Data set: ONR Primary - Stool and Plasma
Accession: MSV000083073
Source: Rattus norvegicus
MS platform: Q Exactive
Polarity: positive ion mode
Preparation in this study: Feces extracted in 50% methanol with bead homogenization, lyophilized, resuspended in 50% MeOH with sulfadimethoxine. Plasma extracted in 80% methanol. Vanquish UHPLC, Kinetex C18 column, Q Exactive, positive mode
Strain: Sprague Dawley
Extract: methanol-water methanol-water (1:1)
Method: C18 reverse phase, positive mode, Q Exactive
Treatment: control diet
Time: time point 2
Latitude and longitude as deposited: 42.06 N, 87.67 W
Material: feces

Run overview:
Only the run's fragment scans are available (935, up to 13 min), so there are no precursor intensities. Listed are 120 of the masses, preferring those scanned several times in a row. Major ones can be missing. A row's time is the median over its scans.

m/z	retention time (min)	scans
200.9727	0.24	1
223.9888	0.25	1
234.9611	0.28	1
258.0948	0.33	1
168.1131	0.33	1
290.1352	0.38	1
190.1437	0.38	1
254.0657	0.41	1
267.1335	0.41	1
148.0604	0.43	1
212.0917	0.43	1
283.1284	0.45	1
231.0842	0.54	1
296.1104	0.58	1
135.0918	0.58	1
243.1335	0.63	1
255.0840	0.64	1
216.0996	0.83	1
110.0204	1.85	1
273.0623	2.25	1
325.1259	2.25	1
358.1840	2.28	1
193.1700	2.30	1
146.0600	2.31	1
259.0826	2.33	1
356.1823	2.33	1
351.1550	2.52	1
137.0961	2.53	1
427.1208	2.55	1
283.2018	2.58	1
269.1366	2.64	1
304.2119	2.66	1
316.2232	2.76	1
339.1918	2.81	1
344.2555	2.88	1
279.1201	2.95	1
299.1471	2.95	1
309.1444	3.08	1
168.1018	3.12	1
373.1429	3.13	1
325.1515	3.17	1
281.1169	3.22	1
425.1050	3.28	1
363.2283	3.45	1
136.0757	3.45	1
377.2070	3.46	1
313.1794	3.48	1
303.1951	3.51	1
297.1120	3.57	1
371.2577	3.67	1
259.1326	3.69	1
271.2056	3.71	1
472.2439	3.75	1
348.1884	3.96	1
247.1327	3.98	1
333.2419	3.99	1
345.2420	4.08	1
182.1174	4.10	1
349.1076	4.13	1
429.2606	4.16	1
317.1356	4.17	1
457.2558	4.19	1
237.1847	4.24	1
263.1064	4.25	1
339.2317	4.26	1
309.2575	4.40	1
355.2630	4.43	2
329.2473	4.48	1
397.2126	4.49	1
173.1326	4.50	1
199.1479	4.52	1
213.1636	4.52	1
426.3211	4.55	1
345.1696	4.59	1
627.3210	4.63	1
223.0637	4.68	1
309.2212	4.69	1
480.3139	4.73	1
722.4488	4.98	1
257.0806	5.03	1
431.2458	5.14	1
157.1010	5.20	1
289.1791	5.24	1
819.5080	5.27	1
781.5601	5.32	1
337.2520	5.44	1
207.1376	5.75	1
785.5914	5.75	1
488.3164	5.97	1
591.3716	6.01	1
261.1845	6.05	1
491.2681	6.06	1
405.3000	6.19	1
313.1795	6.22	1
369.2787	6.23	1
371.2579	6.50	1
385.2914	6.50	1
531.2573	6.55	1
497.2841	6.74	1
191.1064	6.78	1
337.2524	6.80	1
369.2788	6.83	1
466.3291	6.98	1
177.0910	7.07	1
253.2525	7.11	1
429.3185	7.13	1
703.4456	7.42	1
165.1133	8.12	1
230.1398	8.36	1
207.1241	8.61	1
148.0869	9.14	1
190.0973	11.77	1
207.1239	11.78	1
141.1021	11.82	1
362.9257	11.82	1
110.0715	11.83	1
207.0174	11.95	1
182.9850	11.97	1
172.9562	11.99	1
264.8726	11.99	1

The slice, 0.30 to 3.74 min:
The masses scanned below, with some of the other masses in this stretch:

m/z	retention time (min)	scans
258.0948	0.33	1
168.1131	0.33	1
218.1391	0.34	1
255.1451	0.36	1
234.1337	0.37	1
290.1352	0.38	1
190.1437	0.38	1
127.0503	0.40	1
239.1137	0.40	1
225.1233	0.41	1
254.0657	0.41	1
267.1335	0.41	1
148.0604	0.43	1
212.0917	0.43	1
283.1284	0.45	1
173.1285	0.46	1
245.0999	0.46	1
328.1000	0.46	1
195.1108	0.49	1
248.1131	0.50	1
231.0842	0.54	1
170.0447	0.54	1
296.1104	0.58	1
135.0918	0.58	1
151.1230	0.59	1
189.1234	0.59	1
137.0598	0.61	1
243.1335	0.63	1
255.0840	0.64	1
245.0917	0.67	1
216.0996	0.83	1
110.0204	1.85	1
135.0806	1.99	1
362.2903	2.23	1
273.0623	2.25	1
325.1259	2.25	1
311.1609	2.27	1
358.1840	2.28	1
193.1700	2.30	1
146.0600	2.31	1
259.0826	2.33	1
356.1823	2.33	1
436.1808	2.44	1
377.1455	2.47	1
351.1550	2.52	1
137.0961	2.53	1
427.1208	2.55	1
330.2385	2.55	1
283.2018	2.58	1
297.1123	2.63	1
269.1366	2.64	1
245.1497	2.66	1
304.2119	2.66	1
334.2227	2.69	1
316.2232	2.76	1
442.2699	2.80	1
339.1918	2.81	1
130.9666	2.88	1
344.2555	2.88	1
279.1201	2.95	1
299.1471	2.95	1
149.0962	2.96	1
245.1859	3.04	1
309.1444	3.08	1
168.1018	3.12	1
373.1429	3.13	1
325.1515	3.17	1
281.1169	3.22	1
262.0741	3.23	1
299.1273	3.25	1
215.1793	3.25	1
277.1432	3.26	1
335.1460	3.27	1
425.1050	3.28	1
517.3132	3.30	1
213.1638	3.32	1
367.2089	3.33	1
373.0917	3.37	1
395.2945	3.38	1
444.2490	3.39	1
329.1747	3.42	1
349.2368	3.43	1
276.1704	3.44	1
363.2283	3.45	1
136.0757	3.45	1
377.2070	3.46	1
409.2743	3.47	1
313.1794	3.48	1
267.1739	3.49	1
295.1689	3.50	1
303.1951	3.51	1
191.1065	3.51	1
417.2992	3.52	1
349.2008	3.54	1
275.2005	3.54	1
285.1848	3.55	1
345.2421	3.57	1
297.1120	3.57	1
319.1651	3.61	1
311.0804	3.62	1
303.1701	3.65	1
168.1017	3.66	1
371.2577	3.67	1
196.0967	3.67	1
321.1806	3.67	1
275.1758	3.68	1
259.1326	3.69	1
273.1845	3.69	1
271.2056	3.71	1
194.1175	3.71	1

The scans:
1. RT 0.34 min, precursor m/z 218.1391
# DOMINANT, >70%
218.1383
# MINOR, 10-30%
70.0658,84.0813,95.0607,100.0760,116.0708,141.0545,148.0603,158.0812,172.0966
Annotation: The ion is C10H20NO4+.
Peak formulas, by exact mass: m/z 70.0658 C4H8N+ (C6H12O4 lost); m/z 84.0813 C5H10N+ (C5H10O4 lost); m/z 100.0760 C5H10NO+ (C5H10O3 lost); m/z 116.0708 C5H10NO2+ (C5H10O2 lost); m/z 141.0545 C7H9O3+; m/z 148.0603 C5H10NO4+ (C5H10 lost); m/z 158.0812 C7H12NO3+ (C3H8O lost); m/z 172.0966 C8H14NO3+ (C2H6O lost); m/z 218.1383 C10H20NO4+ (precursor)

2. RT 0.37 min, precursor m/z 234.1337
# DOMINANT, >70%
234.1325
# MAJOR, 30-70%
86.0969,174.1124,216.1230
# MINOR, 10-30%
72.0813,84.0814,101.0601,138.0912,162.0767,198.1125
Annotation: Ion C10H20NO5+, likely [M+H]+ of C10H19NO5; structure open.
Peak formulas, by exact mass: m/z 72.0813 C4H10N+ (C6H10O5 lost); m/z 84.0814 C5H10N+ (C5H10O5 lost); m/z 86.0969 C5H12N+ (C5H8O5 lost); m/z 101.0601 C5H9O2+ (C5H11NO3 lost); m/z 138.0912 C8H12NO+; m/z 162.0767 C6H12NO4+ (C4H8O lost); m/z 174.1124 C8H16NO3+ (C2H4O2 lost); m/z 198.1125 C10H16NO3+ (2 H2O lost); m/z 216.1230 C10H18NO4+ (H2O lost); m/z 234.1325 C10H20NO5+ (precursor)

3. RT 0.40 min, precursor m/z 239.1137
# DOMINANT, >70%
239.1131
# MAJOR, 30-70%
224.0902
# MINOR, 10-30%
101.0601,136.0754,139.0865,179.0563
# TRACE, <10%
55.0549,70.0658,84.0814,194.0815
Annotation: The ion is C10H15N4O3+.
Peak formulas, by exact mass: m/z 55.0549 C4H7+ (C6H8N4O3 lost); m/z 70.0658 C4H8N+ (C6H7N3O3 lost); m/z 84.0814 C5H10N+ (C5H5N3O3 lost); m/z 101.0601 C5H9O2+ (C5H6N4O lost); m/z 136.0754 C8H10NO+ (C2H5N3O2 lost); m/z 139.0865 C7H11N2O+ (C3H4N2O2 lost); m/z 179.0563 C7H7N4O2+ (C3H8O lost); m/z 224.0902 C9H12N4O3+•; m/z 239.1131 C10H15N4O3+ (precursor)

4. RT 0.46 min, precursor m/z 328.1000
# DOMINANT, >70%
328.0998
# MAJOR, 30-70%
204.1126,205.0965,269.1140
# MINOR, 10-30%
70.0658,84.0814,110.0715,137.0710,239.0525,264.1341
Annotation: By mass alone: 137.0710 C7H9N2O+, 110.0715 C5H8N3+, 84.0814 C5H10N+. Possible markers: 110.0715 (histidine immonium), 84.0814 (lysine or pipecolate immonium). No formula scored well. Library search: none.

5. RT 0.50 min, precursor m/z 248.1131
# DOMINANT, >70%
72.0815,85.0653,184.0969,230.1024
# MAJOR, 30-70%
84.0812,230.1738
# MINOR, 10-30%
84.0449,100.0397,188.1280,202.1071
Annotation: Ion C10H18NO6+, likely [M+H]+ of C10H17NO6; structure open. Class: Carboxylic acids and derivatives.
Peak formulas, by exact mass: m/z 72.0815 C4H10N+ (C6H8O6 lost); m/z 84.0449 C4H6NO+ (C6H12O5 lost); m/z 84.0812 C5H10N+ (C5H8O6 lost); m/z 85.0653 C5H9O+ (C5H9NO5 lost); m/z 100.0397 C4H6NO2+ (C6H12O4 lost); m/z 184.0969 C9H14NO3+ (CH2O2 + H2O lost); m/z 202.1071 C9H16NO4+ (CH2O2 lost); m/z 230.1024 C10H16NO5+ (H2O lost)

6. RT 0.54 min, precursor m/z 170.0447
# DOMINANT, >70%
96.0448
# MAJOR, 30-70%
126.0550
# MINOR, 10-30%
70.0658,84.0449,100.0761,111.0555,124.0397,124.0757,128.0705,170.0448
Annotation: The ion is C7H8NO4+.
Peak formulas, by exact mass: m/z 70.0658 C4H8N+ (C3O4 lost); m/z 84.0449 C4H6NO+ (C3H2O3 lost); m/z 96.0448 C5H6NO+ (C2H2O3 lost); m/z 124.0397 C6H6NO2+ (CH2O2 lost); m/z 126.0550 C6H8NO2+ (CO2 lost); m/z 170.0448 C7H8NO4+ (precursor)

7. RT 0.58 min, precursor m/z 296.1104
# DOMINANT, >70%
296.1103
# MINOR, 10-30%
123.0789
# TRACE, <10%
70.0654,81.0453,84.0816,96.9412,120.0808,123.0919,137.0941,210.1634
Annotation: The ion is C12H19NNaO6+. Another ion of the same compound would help confirm this.
Peak formulas, by exact mass: m/z 70.0654 C4H8N+; m/z 84.0816 C5H10N+; m/z 120.0808 C8H10N+ (C4H9NaO6 lost); m/z 123.0789 C6H12NaO+ (C6H7NO5 lost); m/z 137.0941 C7H14NaO+ (C5H5NO5 lost); m/z 296.1103 C12H19NNaO6+ (precursor)

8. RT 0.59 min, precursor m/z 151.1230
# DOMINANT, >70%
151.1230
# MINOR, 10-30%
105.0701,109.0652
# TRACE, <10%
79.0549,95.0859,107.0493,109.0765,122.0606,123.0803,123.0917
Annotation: The ion is C9H15N2+.
Peak formulas, by exact mass: m/z 79.0549 C6H7+ (C3H8N2 lost); m/z 95.0859 C7H11+ (C2H4N2 lost); m/z 105.0701 C8H9+ (CH6N2 lost); m/z 109.0765 C6H9N2+ (C3H6 lost); m/z 123.0917 C7H11N2+ (C2H4 lost); m/z 151.1230 C9H15N2+ (precursor)

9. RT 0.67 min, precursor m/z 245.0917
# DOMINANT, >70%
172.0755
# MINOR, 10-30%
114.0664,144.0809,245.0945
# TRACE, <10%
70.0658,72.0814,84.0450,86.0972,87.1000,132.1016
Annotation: Ion C13H13N2O3+, likely [M+H]+ of C13H12N2O3; structure open.
Chance of each structure for C13H12N2O3 [M+H]+: O=Cn1c2c(c3ccccc31)CC(C(=O)O)NC2 (24%); O=C1Cc2[nH]c3ccccc3c2CC(C(=O)O)N1 (6%); O=CC1NC(C(=O)O)Cc2c1[nH]c1ccccc21 (in silico) (5%); O=C1C=C2C=CC=C3NC=C(CC(C(=O)O)N1)C23 (4%); not listed (61%)
Peak formulas, by exact mass: m/z 70.0658 C4H8N+ (C9H5NO3 lost); m/z 84.0450 C4H6NO+ (C9H7NO2 lost); m/z 144.0809 C10H10N+ (C3H3NO3 lost); m/z 172.0755 C11H10NO+ (C2H3NO2 lost); m/z 245.0945 C13H13N2O3+ (precursor)

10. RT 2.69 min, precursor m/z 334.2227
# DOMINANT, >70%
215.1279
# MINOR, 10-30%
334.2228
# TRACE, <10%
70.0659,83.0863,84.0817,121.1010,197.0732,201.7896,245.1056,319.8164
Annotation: Best ion formula, uncertain: C16H32NO6+. Another ion of the same compound would help confirm this.
Peak formulas, by exact mass: m/z 70.0659 C4H8N+; m/z 83.0863 C6H11+; m/z 84.0817 C5H10N+; m/z 121.1010 C9H13+; m/z 215.1279 C11H19O4+ (C5H13NO2 lost); m/z 334.2228 C16H32NO6+ (precursor)

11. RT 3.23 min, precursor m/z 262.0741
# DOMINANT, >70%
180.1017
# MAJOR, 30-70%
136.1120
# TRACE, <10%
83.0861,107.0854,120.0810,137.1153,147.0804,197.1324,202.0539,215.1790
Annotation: Candidate ion formulas, none certain: C10H16NO5S+ 0.71. The first would be C10H15NO5S as [M+H]+. Under C10H16NO5S+: assigned ions: 202.0539 C8H12NO3S+, 180.1017 C10H14NO2+, 136.1120 C9H14N+, 120.0810 C8H10N+, 107.0854 C8H11+, 83.0861 C6H11+. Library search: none.

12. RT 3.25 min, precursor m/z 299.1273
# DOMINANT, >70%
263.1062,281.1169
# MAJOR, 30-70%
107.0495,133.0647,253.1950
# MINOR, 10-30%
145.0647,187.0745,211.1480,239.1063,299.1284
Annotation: C18H18O4, [M+H]+: Enterolactone or an isomer (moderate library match). O=C1OCC(Cc2cccc(O)c2)C1Cc1cccc(O)c1. (Furanoid lignans).
Peak formulas, by exact mass: m/z 107.0495 C7H7O+ (C11H12O3 lost); m/z 133.0647 C9H9O+ (C9H10O3 lost); m/z 145.0647 C10H9O+ (C8H10O3 lost); m/z 239.1063 C16H15O2+ (C2H4O2 lost); m/z 263.1062 C18H15O2+ (2 H2O lost); m/z 281.1169 C18H17O3+ (H2O lost); m/z 299.1284 C18H19O4+ (precursor)

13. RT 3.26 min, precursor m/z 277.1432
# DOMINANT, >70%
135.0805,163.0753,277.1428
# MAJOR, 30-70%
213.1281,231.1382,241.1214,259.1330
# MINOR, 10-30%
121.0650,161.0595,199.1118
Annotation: The ion is C16H21O4+.
Peak formulas, by exact mass: m/z 121.0650 C8H9O+ (C8H12O3 lost); m/z 135.0805 C9H11O+ (C7H10O3 lost); m/z 161.0595 C10H9O2+ (C6H12O2 lost); m/z 163.0753 C10H11O2+ (C6H10O2 lost); m/z 199.1118 C14H15O+ (C2H6O3 lost); m/z 213.1281 C15H17O+ (CH2O2 + H2O lost); m/z 231.1382 C15H19O2+ (CH2O2 lost); m/z 259.1330 C16H19O3+ (H2O lost); m/z 277.1428 C16H21O4+ (precursor)

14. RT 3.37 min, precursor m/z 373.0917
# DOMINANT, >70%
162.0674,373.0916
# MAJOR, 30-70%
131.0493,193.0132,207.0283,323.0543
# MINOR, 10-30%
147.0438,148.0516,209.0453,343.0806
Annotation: Ion C19H17O8+, likely [M+H]+ of C19H16O8; structure open. Class: Coumarinolignans.
Chance of each structure for C19H16O8 [M+H]+: COc1c2c(cc3ccc(=O)oc13)OC(c1ccc(O)c(O)c1)C(CO)O2 (10%); COc1cc2ccc(=O)oc2c2c1OC(c1ccc(O)c(O)c1)C(CO)O2 (in silico) (3%); not listed (87%)
Peak formulas, by exact mass: m/z 131.0493 C9H7O+; m/z 147.0438 C9H7O2+; m/z 148.0516 C9H8O2+•; m/z 162.0674 C10H10O2+•; m/z 193.0132 C9H5O5+ (C10H12O3 lost); m/z 207.0283 C10H7O5+ (C9H10O3 lost); m/z 209.0453 C10H9O5+ (C9H8O3 lost); m/z 343.0806 C18H15O7+ (CH2O lost); m/z 373.0916 C19H17O8+ (precursor)

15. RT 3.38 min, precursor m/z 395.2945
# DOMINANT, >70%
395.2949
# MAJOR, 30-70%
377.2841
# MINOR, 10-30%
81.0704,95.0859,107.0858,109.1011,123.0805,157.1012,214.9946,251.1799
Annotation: Formula only (level 4): ion C27H39O2+; adduct uncertain.
Peak formulas, by exact mass: m/z 81.0704 C6H9+; m/z 95.0859 C7H11+; m/z 107.0858 C8H11+; m/z 109.1011 C8H13+; m/z 123.0805 C8H11O+; m/z 157.1012 C12H13+; m/z 251.1799 C19H23+ (C8H16O2 lost); m/z 377.2841 C27H37O+ (H2O lost); m/z 395.2949 C27H39O2+ (precursor)

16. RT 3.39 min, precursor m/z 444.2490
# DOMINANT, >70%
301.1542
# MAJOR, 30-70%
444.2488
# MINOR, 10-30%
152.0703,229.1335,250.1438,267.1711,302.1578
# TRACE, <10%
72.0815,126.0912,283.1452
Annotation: Ion C24H34N3O5+, likely [M+H]+ of C24H33N3O5; structure open. Class: Tetrapyrroles and derivatives.
Peak formulas, by exact mass: m/z 72.0815 C4H10N+; m/z 126.0912 C7H12NO+; m/z 152.0703 C8H10NO2+; m/z 229.1335 C14H17N2O+; m/z 250.1438 C14H20NO3+ (C10H14N2O2 lost); m/z 267.1711 C14H23N2O3+ (C10H11NO2 lost); m/z 283.1452 C17H19N2O2+ (C7H15NO3 lost); m/z 301.1542 C17H21N2O3+ (C7H13NO2 lost); m/z 444.2488 C24H34N3O5+ (precursor)

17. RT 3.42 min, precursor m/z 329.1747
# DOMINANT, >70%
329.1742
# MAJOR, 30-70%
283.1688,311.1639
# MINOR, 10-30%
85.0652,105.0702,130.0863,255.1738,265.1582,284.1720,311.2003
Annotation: The ion is C20H25O4+.
Peak formulas, by exact mass: m/z 85.0652 C5H9O+; m/z 105.0702 C8H9+; m/z 255.1738 C18H23O+ (C2H2O3 lost); m/z 265.1582 C19H21O+ (CH2O2 + H2O lost); m/z 283.1688 C19H23O2+ (CH2O2 lost); m/z 311.1639 C20H23O3+ (H2O lost); m/z 329.1742 C20H25O4+ (precursor)

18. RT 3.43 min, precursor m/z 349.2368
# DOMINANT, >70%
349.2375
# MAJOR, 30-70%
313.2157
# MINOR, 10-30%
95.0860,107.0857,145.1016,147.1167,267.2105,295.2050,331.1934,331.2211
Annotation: Ion C21H33O4+, likely [M+H]+ of C21H32O4; structure open.
Chance of each structure for C21H32O4 [M+H]+: Alfadolone, CC12CC(=O)C3C(CCC4CC(O)CCC43C)C1CCC2C(=O)CO (18%); CC1(O)OC2OC3CC24C(CCC14)C1CCC2CC(O)CCC2(C)C31 (5%); CC1CC2C3CCC4CC(O)CCC4(C)C3C(=O)CC2(C)C1C(=O)O (5%); CC(=O)C1(O)CCC2C3CCC4CC(O)CCC4(C)C3C(=O)CC21C (5%); CC12CC(=O)C3C(CCC4CC(O)CCC43C)C1CCC2CC(=O)O (4%); not listed (63%)
Peak formulas, by exact mass: m/z 95.0860 C7H11+; m/z 107.0857 C8H11+; m/z 145.1016 C11H13+; m/z 147.1167 C11H15+; m/z 267.2105 C20H27+; m/z 295.2050 C21H27O+ (3 H2O lost); m/z 313.2157 C21H29O2+ (2 H2O lost); m/z 349.2375 C21H33O4+ (precursor)

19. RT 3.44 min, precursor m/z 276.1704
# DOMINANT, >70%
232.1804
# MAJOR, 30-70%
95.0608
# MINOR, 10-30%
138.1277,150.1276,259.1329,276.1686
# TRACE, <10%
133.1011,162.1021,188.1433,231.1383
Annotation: The ion is C15H22N3O2+.
Chance of each structure for C15H21N3O2 [M+H]+: CCCCCc1cccn1C(Cc1cnc[nH]1)C(=O)O (in silico) (12%); not listed (88%)
Peak formulas, by exact mass: m/z 95.0608 C5H7N2+ (C10H15NO2 lost); m/z 133.1011 C10H13+ (C5H9N3O2 lost); m/z 138.1277 C9H16N+ (C6H6N2O2 lost); m/z 150.1276 C10H16N+ (C5H6N2O2 lost); m/z 162.1021 C9H12N3+ (C6H10O2 lost); m/z 188.1433 C13H18N+ (C2H4N2O2 lost); m/z 232.1804 C14H22N3+ (CO2 lost); m/z 276.1686 C15H22N3O2+ (precursor)

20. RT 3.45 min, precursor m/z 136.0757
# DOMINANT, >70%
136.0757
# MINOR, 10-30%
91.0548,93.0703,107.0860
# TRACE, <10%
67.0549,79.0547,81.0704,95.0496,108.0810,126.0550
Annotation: The ion is C8H10NO+.
Peak formulas, by exact mass: m/z 67.0549 C5H7+ (C3H3NO lost); m/z 79.0547 C6H7+ (C2H3NO lost); m/z 81.0704 C6H9+ (C2HNO lost); m/z 91.0548 C7H7+ (CH3NO lost); m/z 93.0703 C7H9+ (HNCO lost); m/z 95.0496 C6H7O+ (C2H3N lost); m/z 108.0810 C7H10N+ (CO lost); m/z 136.0757 C8H10NO+ (precursor)

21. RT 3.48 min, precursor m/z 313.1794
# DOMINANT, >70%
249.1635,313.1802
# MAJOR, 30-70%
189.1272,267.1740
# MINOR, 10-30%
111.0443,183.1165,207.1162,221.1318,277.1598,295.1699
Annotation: The ion is C20H25O3+.
Peak formulas, by exact mass: m/z 111.0443 C6H7O2+; m/z 183.1165 C14H15+ (C6H10O3 lost); m/z 189.1272 C13H17O+ (C7H8O2 lost); m/z 207.1162 C16H15+ (C4H10O3 lost); m/z 221.1318 C17H17+ (C3H8O3 lost); m/z 249.1635 C19H21+ (CH2O2 + H2O lost); m/z 267.1740 C19H23O+ (CH2O2 lost); m/z 277.1598 C20H21O+ (2 H2O lost); m/z 295.1699 C20H23O2+ (H2O lost); m/z 313.1802 C20H25O3+ (precursor)

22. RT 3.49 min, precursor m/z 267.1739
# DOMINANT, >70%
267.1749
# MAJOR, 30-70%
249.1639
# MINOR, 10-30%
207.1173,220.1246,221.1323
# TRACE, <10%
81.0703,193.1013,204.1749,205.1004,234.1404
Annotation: Formula only (level 4): ion C19H23O+; adduct uncertain.
Peak formulas, by exact mass: m/z 81.0703 C6H9+ (C13H14O lost); m/z 193.1013 C15H13+ (C4H10O lost); m/z 207.1173 C16H15+ (C3H8O lost); m/z 220.1246 C17H16+•; m/z 221.1323 C17H17+ (C2H6O lost); m/z 234.1404 C18H18+•; m/z 249.1639 C19H21+ (H2O lost); m/z 267.1749 C19H23O+ (precursor)

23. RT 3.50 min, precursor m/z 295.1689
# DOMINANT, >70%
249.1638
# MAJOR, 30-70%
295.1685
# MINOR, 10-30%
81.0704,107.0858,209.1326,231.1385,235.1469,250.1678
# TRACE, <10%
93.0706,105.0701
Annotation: The ion is C20H23O2+.
Peak formulas, by exact mass: m/z 81.0704 C6H9+; m/z 93.0706 C7H9+; m/z 105.0701 C8H9+ (C12H14O2 lost); m/z 107.0858 C8H11+ (C12H12O2 lost); m/z 209.1326 C16H17+ (C4H6O2 lost); m/z 231.1385 C15H19O2+ (C5H4 lost); m/z 249.1638 C19H21+ (CH2O2 lost); m/z 295.1685 C20H23O2+ (precursor)

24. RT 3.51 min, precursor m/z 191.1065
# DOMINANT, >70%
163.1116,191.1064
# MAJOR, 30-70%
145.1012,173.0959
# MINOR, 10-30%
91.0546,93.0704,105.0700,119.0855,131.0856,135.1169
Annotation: The ion is C12H15O2+.
Peak formulas, by exact mass: m/z 91.0546 C7H7+ (C5H8O2 lost); m/z 93.0704 C7H9+ (C5H6O2 lost); m/z 105.0700 C8H9+ (C4H6O2 lost); m/z 119.0855 C9H11+ (C3H4O2 lost); m/z 131.0856 C10H11+ (C2H4O2 lost); m/z 135.1169 C10H15+ (C2O2 lost); m/z 145.1012 C11H13+ (CH2O2 lost); m/z 163.1116 C11H15O+ (CO lost); m/z 173.0959 C12H13O+ (H2O lost); m/z 191.1064 C12H15O2+ (precursor)

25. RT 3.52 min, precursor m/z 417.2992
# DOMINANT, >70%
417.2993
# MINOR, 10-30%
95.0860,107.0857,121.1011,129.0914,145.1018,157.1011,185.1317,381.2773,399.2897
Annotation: The ion is C26H41O4+. Class: Steroids and steroid derivatives.
Peak formulas, by exact mass: m/z 95.0860 C7H11+; m/z 107.0857 C8H11+; m/z 121.1011 C9H13+; m/z 129.0914 C7H13O2+; m/z 145.1018 C11H13+; m/z 157.1011 C12H13+; m/z 399.2897 C26H39O3+ (H2O lost); m/z 417.2993 C26H41O4+ (precursor)

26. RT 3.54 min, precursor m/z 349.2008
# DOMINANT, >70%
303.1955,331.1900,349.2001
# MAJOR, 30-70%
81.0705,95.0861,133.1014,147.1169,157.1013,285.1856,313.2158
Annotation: Ion C20H29O5+, likely [M+H]+ of C20H28O5; structure open.
Peak formulas, by exact mass: m/z 81.0705 C6H9+; m/z 95.0861 C7H11+; m/z 133.1014 C10H13+; m/z 147.1169 C11H15+; m/z 157.1013 C12H13+ (C8H16O5 lost); m/z 285.1856 C19H25O2+ (CH2O2 + H2O lost); m/z 303.1955 C19H27O3+ (CH2O2 lost); m/z 331.1900 C20H27O4+ (H2O lost); m/z 349.2001 C20H29O5+ (precursor)

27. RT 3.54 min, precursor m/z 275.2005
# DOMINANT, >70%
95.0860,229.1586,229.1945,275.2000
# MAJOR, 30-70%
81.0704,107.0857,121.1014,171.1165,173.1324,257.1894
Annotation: The ion is C18H27O2+.
Peak formulas, by exact mass: m/z 81.0704 C6H9+ (C12H18O2 lost); m/z 95.0860 C7H11+ (C11H16O2 lost); m/z 107.0857 C8H11+ (C10H16O2 lost); m/z 121.1014 C9H13+ (C9H14O2 lost); m/z 171.1165 C13H15+ (C5H12O2 lost); m/z 173.1324 C13H17+ (C5H10O2 lost); m/z 229.1586 C16H21O+ (C2H6O lost); m/z 229.1945 C17H25+ (CH2O2 lost); m/z 257.1894 C18H25O+ (H2O lost); m/z 275.2000 C18H27O2+ (precursor)

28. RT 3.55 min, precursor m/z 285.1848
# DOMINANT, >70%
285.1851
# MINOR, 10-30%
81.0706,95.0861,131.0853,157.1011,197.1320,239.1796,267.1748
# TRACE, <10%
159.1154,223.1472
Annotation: The ion is C19H25O2+.
Peak formulas, by exact mass: m/z 81.0706 C6H9+; m/z 95.0861 C7H11+ (C12H14O2 lost); m/z 131.0853 C10H11+ (C9H14O2 lost); m/z 157.1011 C12H13+ (C7H12O2 lost); m/z 197.1320 C15H17+ (C4H8O2 lost); m/z 239.1796 C18H23+ (CH2O2 lost); m/z 267.1748 C19H23O+ (H2O lost); m/z 285.1851 C19H25O2+ (precursor)

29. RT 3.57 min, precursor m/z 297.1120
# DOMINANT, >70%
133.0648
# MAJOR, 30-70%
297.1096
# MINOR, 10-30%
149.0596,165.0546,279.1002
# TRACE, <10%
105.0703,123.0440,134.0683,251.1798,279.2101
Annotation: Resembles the [M+H-H2O]+ spectrum of Enterolactone (O=C1OCC(Cc2cccc(O)c2)C1Cc1cccc(O)c1, m/z 281.1172); the precursor differs by +O. Ion formula C18H17O4+. The scaffold is a hypothesis.
Peak formulas, by exact mass: m/z 105.0703 C8H9+ (C10H8O4 lost); m/z 123.0440 C7H7O2+ (C11H10O2 lost); m/z 133.0648 C9H9O+ (C9H8O3 lost); m/z 149.0596 C9H9O2+ (C9H8O2 lost); m/z 165.0546 C9H9O3+ (C9H8O lost); m/z 297.1096 C18H17O4+ (precursor)

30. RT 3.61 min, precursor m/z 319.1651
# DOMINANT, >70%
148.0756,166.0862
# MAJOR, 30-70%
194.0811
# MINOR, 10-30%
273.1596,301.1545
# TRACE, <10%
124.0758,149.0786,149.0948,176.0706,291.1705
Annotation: Ion C17H23N2O4+, likely [M+H]+ of C17H22N2O4; structure open.
Peak formulas, by exact mass: m/z 124.0758 C7H10NO+ (C10H13NO3 lost); m/z 148.0756 C9H10NO+ (C8H13NO3 lost); m/z 166.0862 C9H12NO2+ (C8H11NO2 lost); m/z 176.0706 C10H10NO2+ (C7H13NO2 lost); m/z 194.0811 C10H12NO3+ (C7H11NO lost); m/z 273.1596 C16H21N2O2+ (CH2O2 lost); m/z 291.1705 C16H23N2O3+ (CO lost); m/z 301.1545 C17H21N2O3+ (H2O lost)

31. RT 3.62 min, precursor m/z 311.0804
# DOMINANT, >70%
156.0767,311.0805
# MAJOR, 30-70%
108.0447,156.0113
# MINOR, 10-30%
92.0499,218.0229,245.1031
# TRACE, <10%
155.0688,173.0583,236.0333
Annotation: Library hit: Sulfadimethoxine; C12H14N4O4S; [M+H]+; COc1cc(NS(=O)(=O)c2ccc(N)cc2)nc(OC)n1. The isomer Sulfadoxine (COc1ncnc(NS(=O)(=O)c2ccc(N)cc2)c1OC) fits about as well. Compound class: Benzene and substituted derivatives.
Peak formulas, by exact mass: m/z 92.0499 C6H6N+; m/z 108.0447 C6H6NO+; m/z 156.0113 C6H6NO2S+ (C6H9N3O2 lost); m/z 156.0767 C6H10N3O2+ (C6H5NO2S lost); m/z 218.0229 C6H8N3O4S+ (C6H7N lost); m/z 245.1031 C12H13N4O2+ (H2O2S lost); m/z 311.0805 C12H15N4O4S+ (precursor)

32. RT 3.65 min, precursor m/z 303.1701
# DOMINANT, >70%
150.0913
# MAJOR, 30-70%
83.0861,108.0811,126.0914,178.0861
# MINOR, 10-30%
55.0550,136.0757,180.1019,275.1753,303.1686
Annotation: The ion is C17H23N2O3+.
Peak formulas, by exact mass: m/z 55.0550 C4H7+; m/z 83.0861 C6H11+; m/z 108.0811 C7H10N+ (C10H13NO3 lost); m/z 126.0914 C7H12NO+ (C10H11NO2 lost); m/z 136.0757 C8H10NO+ (C9H13NO2 lost); m/z 150.0913 C9H12NO+ (C8H11NO2 lost); m/z 178.0861 C10H12NO2+ (C7H11NO lost); m/z 180.1019 C10H14NO2+ (C7H9NO lost); m/z 275.1753 C16H23N2O2+ (CO lost); m/z 303.1686 C17H23N2O3+ (precursor)

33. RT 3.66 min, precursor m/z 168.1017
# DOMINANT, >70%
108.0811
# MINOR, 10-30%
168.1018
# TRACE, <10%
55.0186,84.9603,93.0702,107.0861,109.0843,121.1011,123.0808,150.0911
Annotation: The ion is C9H14NO2+. May be an in-source fragment.
Peak formulas, by exact mass: m/z 107.0861 C8H11+ (CH3NO2 lost); m/z 108.0811 C7H10N+ (C2H4O2 lost); m/z 123.0808 C8H11O+ (CH3NO lost); m/z 150.0911 C9H12NO+ (H2O lost); m/z 168.1018 C9H14NO2+ (precursor)

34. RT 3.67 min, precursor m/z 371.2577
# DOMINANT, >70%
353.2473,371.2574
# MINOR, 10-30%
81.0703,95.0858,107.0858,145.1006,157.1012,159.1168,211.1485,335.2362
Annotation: The ion is C24H35O3+. Class: Steroids and steroid derivatives.
Peak formulas, by exact mass: m/z 81.0703 C6H9+; m/z 95.0858 C7H11+; m/z 107.0858 C8H11+; m/z 145.1006 C11H13+; m/z 157.1012 C12H13+; m/z 159.1168 C12H15+; m/z 211.1485 C16H19+ (C8H16O3 lost); m/z 353.2473 C24H33O2+ (H2O lost); m/z 371.2574 C24H35O3+ (precursor)

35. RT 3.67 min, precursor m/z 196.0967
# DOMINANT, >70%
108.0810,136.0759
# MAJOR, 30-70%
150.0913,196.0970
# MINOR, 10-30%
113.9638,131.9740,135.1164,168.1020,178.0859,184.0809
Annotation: The ion is C10H14NO3+. May be an in-source fragment.
Peak formulas, by exact mass: m/z 108.0810 C7H10N+ (C3H4O3 lost); m/z 136.0759 C8H10NO+ (C2H4O2 lost); m/z 150.0913 C9H12NO+ (CH2O2 lost); m/z 168.1020 C9H14NO2+ (CO lost); m/z 178.0859 C10H12NO2+ (H2O lost); m/z 196.0970 C10H14NO3+ (precursor)

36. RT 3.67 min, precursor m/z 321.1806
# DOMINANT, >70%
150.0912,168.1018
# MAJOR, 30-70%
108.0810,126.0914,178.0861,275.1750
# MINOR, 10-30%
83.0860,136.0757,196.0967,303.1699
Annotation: Ion C17H25N2O4+, likely [M+H]+ of C17H24N2O4; structure open.
Peak formulas, by exact mass: m/z 83.0860 C6H11+; m/z 108.0810 C7H10N+; m/z 126.0914 C7H12NO+ (C10H13NO3 lost); m/z 136.0757 C8H10NO+ (C9H15NO3 lost); m/z 150.0912 C9H12NO+ (C8H13NO3 lost); m/z 168.1018 C9H14NO2+ (C8H11NO2 lost); m/z 178.0861 C10H12NO2+ (C7H13NO2 lost); m/z 196.0967 C10H14NO3+ (C7H11NO lost); m/z 275.1750 C16H23N2O2+ (CH2O2 lost); m/z 303.1699 C17H23N2O3+ (H2O lost)

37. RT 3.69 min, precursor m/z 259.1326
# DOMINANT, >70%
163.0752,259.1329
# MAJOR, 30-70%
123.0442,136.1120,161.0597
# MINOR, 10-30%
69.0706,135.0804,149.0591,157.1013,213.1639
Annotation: The ion is C16H19O3+.
Peak formulas, by exact mass: m/z 69.0706 C5H9+ (C11H10O3 lost); m/z 123.0442 C7H7O2+ (C9H12O lost); m/z 135.0804 C9H11O+ (C7H8O2 lost); m/z 149.0591 C9H9O2+ (C7H10O lost); m/z 157.1013 C12H13+ (C4H6O3 lost); m/z 161.0597 C10H9O2+ (C6H10O lost); m/z 163.0752 C10H11O2+ (C6H8O lost); m/z 259.1329 C16H19O3+ (precursor)

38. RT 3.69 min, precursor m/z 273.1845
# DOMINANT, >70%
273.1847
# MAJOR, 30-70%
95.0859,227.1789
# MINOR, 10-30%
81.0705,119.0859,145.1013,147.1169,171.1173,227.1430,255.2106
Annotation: The ion is C18H25O2+.
Peak formulas, by exact mass: m/z 81.0705 C6H9+ (C12H16O2 lost); m/z 95.0859 C7H11+ (C11H14O2 lost); m/z 119.0859 C9H11+ (C9H14O2 lost); m/z 145.1013 C11H13+ (C7H12O2 lost); m/z 147.1169 C11H15+ (C7H10O2 lost); m/z 171.1173 C13H15+ (C5H10O2 lost); m/z 227.1430 C16H19O+ (C2H6O lost); m/z 227.1789 C17H23+ (CH2O2 lost); m/z 273.1847 C18H25O2+ (precursor)

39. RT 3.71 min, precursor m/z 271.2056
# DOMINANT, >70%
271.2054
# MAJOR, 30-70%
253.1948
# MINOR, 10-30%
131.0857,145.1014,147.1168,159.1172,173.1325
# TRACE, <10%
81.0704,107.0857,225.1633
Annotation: The ion is C19H27O+. Class: Steroids and steroid derivatives.
Peak formulas, by exact mass: m/z 81.0704 C6H9+ (C13H18O lost); m/z 107.0857 C8H11+ (C11H16O lost); m/z 131.0857 C10H11+ (C9H16O lost); m/z 145.1014 C11H13+ (C8H14O lost); m/z 147.1168 C11H15+ (C8H12O lost); m/z 159.1172 C12H15+ (C7H12O lost); m/z 173.1325 C13H17+ (C6H10O lost); m/z 225.1633 C17H21+ (C2H6O lost); m/z 253.1948 C19H25+ (H2O lost); m/z 271.2054 C19H27O+ (precursor)

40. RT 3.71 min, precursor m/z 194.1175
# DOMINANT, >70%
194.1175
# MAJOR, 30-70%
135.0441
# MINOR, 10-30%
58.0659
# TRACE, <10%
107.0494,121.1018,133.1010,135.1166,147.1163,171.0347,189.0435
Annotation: The ion is C11H16NO2+.
Peak formulas, by exact mass: m/z 58.0659 C3H8N+ (C8H8O2 lost); m/z 107.0494 C7H7O+ (C4H9NO lost); m/z 121.1018 C9H13+ (C2H3NO2 lost); m/z 133.1010 C10H13+ (CH3NO2 lost); m/z 135.0441 C8H7O2+ (C3H9N lost); m/z 135.1166 C10H15+ (CHNO2 lost); m/z 194.1175 C11H16NO2+ (precursor)

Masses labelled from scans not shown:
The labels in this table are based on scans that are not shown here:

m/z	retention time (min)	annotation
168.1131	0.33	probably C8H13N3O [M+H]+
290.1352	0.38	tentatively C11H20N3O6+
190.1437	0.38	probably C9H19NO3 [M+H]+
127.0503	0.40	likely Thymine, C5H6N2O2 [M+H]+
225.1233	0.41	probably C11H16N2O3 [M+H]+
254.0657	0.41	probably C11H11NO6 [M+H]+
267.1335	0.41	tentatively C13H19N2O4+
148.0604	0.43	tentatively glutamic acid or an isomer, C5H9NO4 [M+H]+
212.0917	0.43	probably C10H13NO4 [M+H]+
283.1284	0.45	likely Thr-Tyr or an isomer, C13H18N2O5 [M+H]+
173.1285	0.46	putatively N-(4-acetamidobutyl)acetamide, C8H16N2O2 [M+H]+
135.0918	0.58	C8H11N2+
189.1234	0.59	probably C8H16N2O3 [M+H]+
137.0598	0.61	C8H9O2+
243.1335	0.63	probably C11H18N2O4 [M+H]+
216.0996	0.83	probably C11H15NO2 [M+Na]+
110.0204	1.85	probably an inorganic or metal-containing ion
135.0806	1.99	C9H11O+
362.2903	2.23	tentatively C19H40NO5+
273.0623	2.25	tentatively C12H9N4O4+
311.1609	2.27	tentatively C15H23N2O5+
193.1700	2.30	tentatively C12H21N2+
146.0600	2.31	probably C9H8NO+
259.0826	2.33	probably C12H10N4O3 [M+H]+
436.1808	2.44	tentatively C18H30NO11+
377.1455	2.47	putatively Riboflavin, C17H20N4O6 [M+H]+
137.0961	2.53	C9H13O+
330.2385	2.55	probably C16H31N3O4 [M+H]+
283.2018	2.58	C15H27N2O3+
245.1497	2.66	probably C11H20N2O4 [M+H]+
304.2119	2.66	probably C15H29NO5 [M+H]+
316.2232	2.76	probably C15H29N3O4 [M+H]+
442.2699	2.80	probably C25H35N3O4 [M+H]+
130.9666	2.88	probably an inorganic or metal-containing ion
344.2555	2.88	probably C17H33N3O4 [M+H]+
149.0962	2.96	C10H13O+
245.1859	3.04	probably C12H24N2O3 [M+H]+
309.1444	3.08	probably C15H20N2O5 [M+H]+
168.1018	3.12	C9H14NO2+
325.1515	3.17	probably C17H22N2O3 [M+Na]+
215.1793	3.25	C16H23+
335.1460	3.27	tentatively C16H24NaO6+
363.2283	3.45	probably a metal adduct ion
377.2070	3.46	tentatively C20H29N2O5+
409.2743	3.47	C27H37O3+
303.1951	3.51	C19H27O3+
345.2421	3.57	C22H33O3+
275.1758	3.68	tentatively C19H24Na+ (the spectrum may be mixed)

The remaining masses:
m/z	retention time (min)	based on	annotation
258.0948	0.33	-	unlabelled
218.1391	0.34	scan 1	C10H20NO4+
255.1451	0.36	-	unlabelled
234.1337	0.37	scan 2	probably C10H19NO5 [M+H]+
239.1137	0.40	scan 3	C10H15N4O3+
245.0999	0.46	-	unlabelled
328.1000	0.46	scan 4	unlabelled
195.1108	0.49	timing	probably [M+Na]+ of the molecule that gives 173.1285 (putatively N-(4-acetamidobutyl)acetamide)
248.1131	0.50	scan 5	probably C10H17NO6 [M+H]+
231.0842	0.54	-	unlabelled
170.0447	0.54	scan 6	C7H8NO4+
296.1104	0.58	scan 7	probably C12H19NNaO6+
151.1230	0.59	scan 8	C9H15N2+
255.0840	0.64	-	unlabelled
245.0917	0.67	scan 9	probably C13H12N2O3 [M+H]+
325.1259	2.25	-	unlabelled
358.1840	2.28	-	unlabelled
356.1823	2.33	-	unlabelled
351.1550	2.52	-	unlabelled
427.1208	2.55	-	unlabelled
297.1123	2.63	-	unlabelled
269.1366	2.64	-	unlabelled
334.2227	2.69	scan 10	tentatively C16H32NO6+
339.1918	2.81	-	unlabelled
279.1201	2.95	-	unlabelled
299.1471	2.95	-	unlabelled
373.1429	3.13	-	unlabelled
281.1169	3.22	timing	probably [M+H-H2O]+ of the molecule that gives 299.1273 (tentatively Enterolactone or an isomer)
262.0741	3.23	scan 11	unlabelled
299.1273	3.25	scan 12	tentatively Enterolactone or an isomer, C18H18O4 [M+H]+
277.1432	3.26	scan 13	C16H21O4+
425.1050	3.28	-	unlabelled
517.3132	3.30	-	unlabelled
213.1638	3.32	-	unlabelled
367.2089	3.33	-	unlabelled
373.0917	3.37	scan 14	probably C19H16O8 [M+H]+
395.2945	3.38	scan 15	C27H39O2+
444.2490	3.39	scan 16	probably C24H33N3O5 [M+H]+
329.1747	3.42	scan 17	C20H25O4+
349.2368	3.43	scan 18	probably C21H32O4 [M+H]+
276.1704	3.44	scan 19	C15H22N3O2+
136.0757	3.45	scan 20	C8H10NO+
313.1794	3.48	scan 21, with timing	probably [M+H-2H2O]+ of the molecule that gives 349.2008 (C20H28O5)
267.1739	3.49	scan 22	C19H23O+
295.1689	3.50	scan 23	C20H23O2+
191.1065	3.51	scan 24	C12H15O2+
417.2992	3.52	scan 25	C26H41O4+
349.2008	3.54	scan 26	probably C20H28O5 [M+H]+
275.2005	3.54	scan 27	C18H27O2+
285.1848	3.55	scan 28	C19H25O2+
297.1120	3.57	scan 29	C18H17O4+
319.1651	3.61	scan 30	probably C17H22N2O4 [M+H]+
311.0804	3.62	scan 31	putatively Sulfadimethoxine or an isomer, C12H14N4O4S [M+H]+, often an added standard
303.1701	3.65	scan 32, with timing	probably [M+H-H2O]+ of the molecule that gives 321.1806 (C17H24N2O4)
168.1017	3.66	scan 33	C9H14NO2+
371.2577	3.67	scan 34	C24H35O3+
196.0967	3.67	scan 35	C10H14NO3+
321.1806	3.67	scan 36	probably C17H24N2O4 [M+H]+
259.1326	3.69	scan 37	C16H19O3+
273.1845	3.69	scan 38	C18H25O2+
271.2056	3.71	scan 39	C19H27O+
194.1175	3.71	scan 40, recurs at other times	C11H16NO2+ (perhaps background, or a peak's tail)

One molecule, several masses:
- At 0.46 min, 2 masses probably come from one molecule, putatively N-(4-acetamidobutyl)acetamide (C8H16N2O2): 173.1285 [M+H]+ and 195.1108 [M+Na]+.
- At 3.25 min, 2 masses probably come from one molecule, tentatively Enterolactone or an isomer (C18H18O4): 299.1273 [M+H]+ and 281.1169 [M+H-H2O]+.
- At 3.54 min, 2 masses probably come from one molecule, C20H28O5: 349.2008 [M+H]+ and 313.1794 [M+H-2H2O]+.
- At 3.67 min, 2 masses probably come from one molecule, C17H24N2O4: 321.1806 [M+H]+ and 303.1701 [M+H-H2O]+.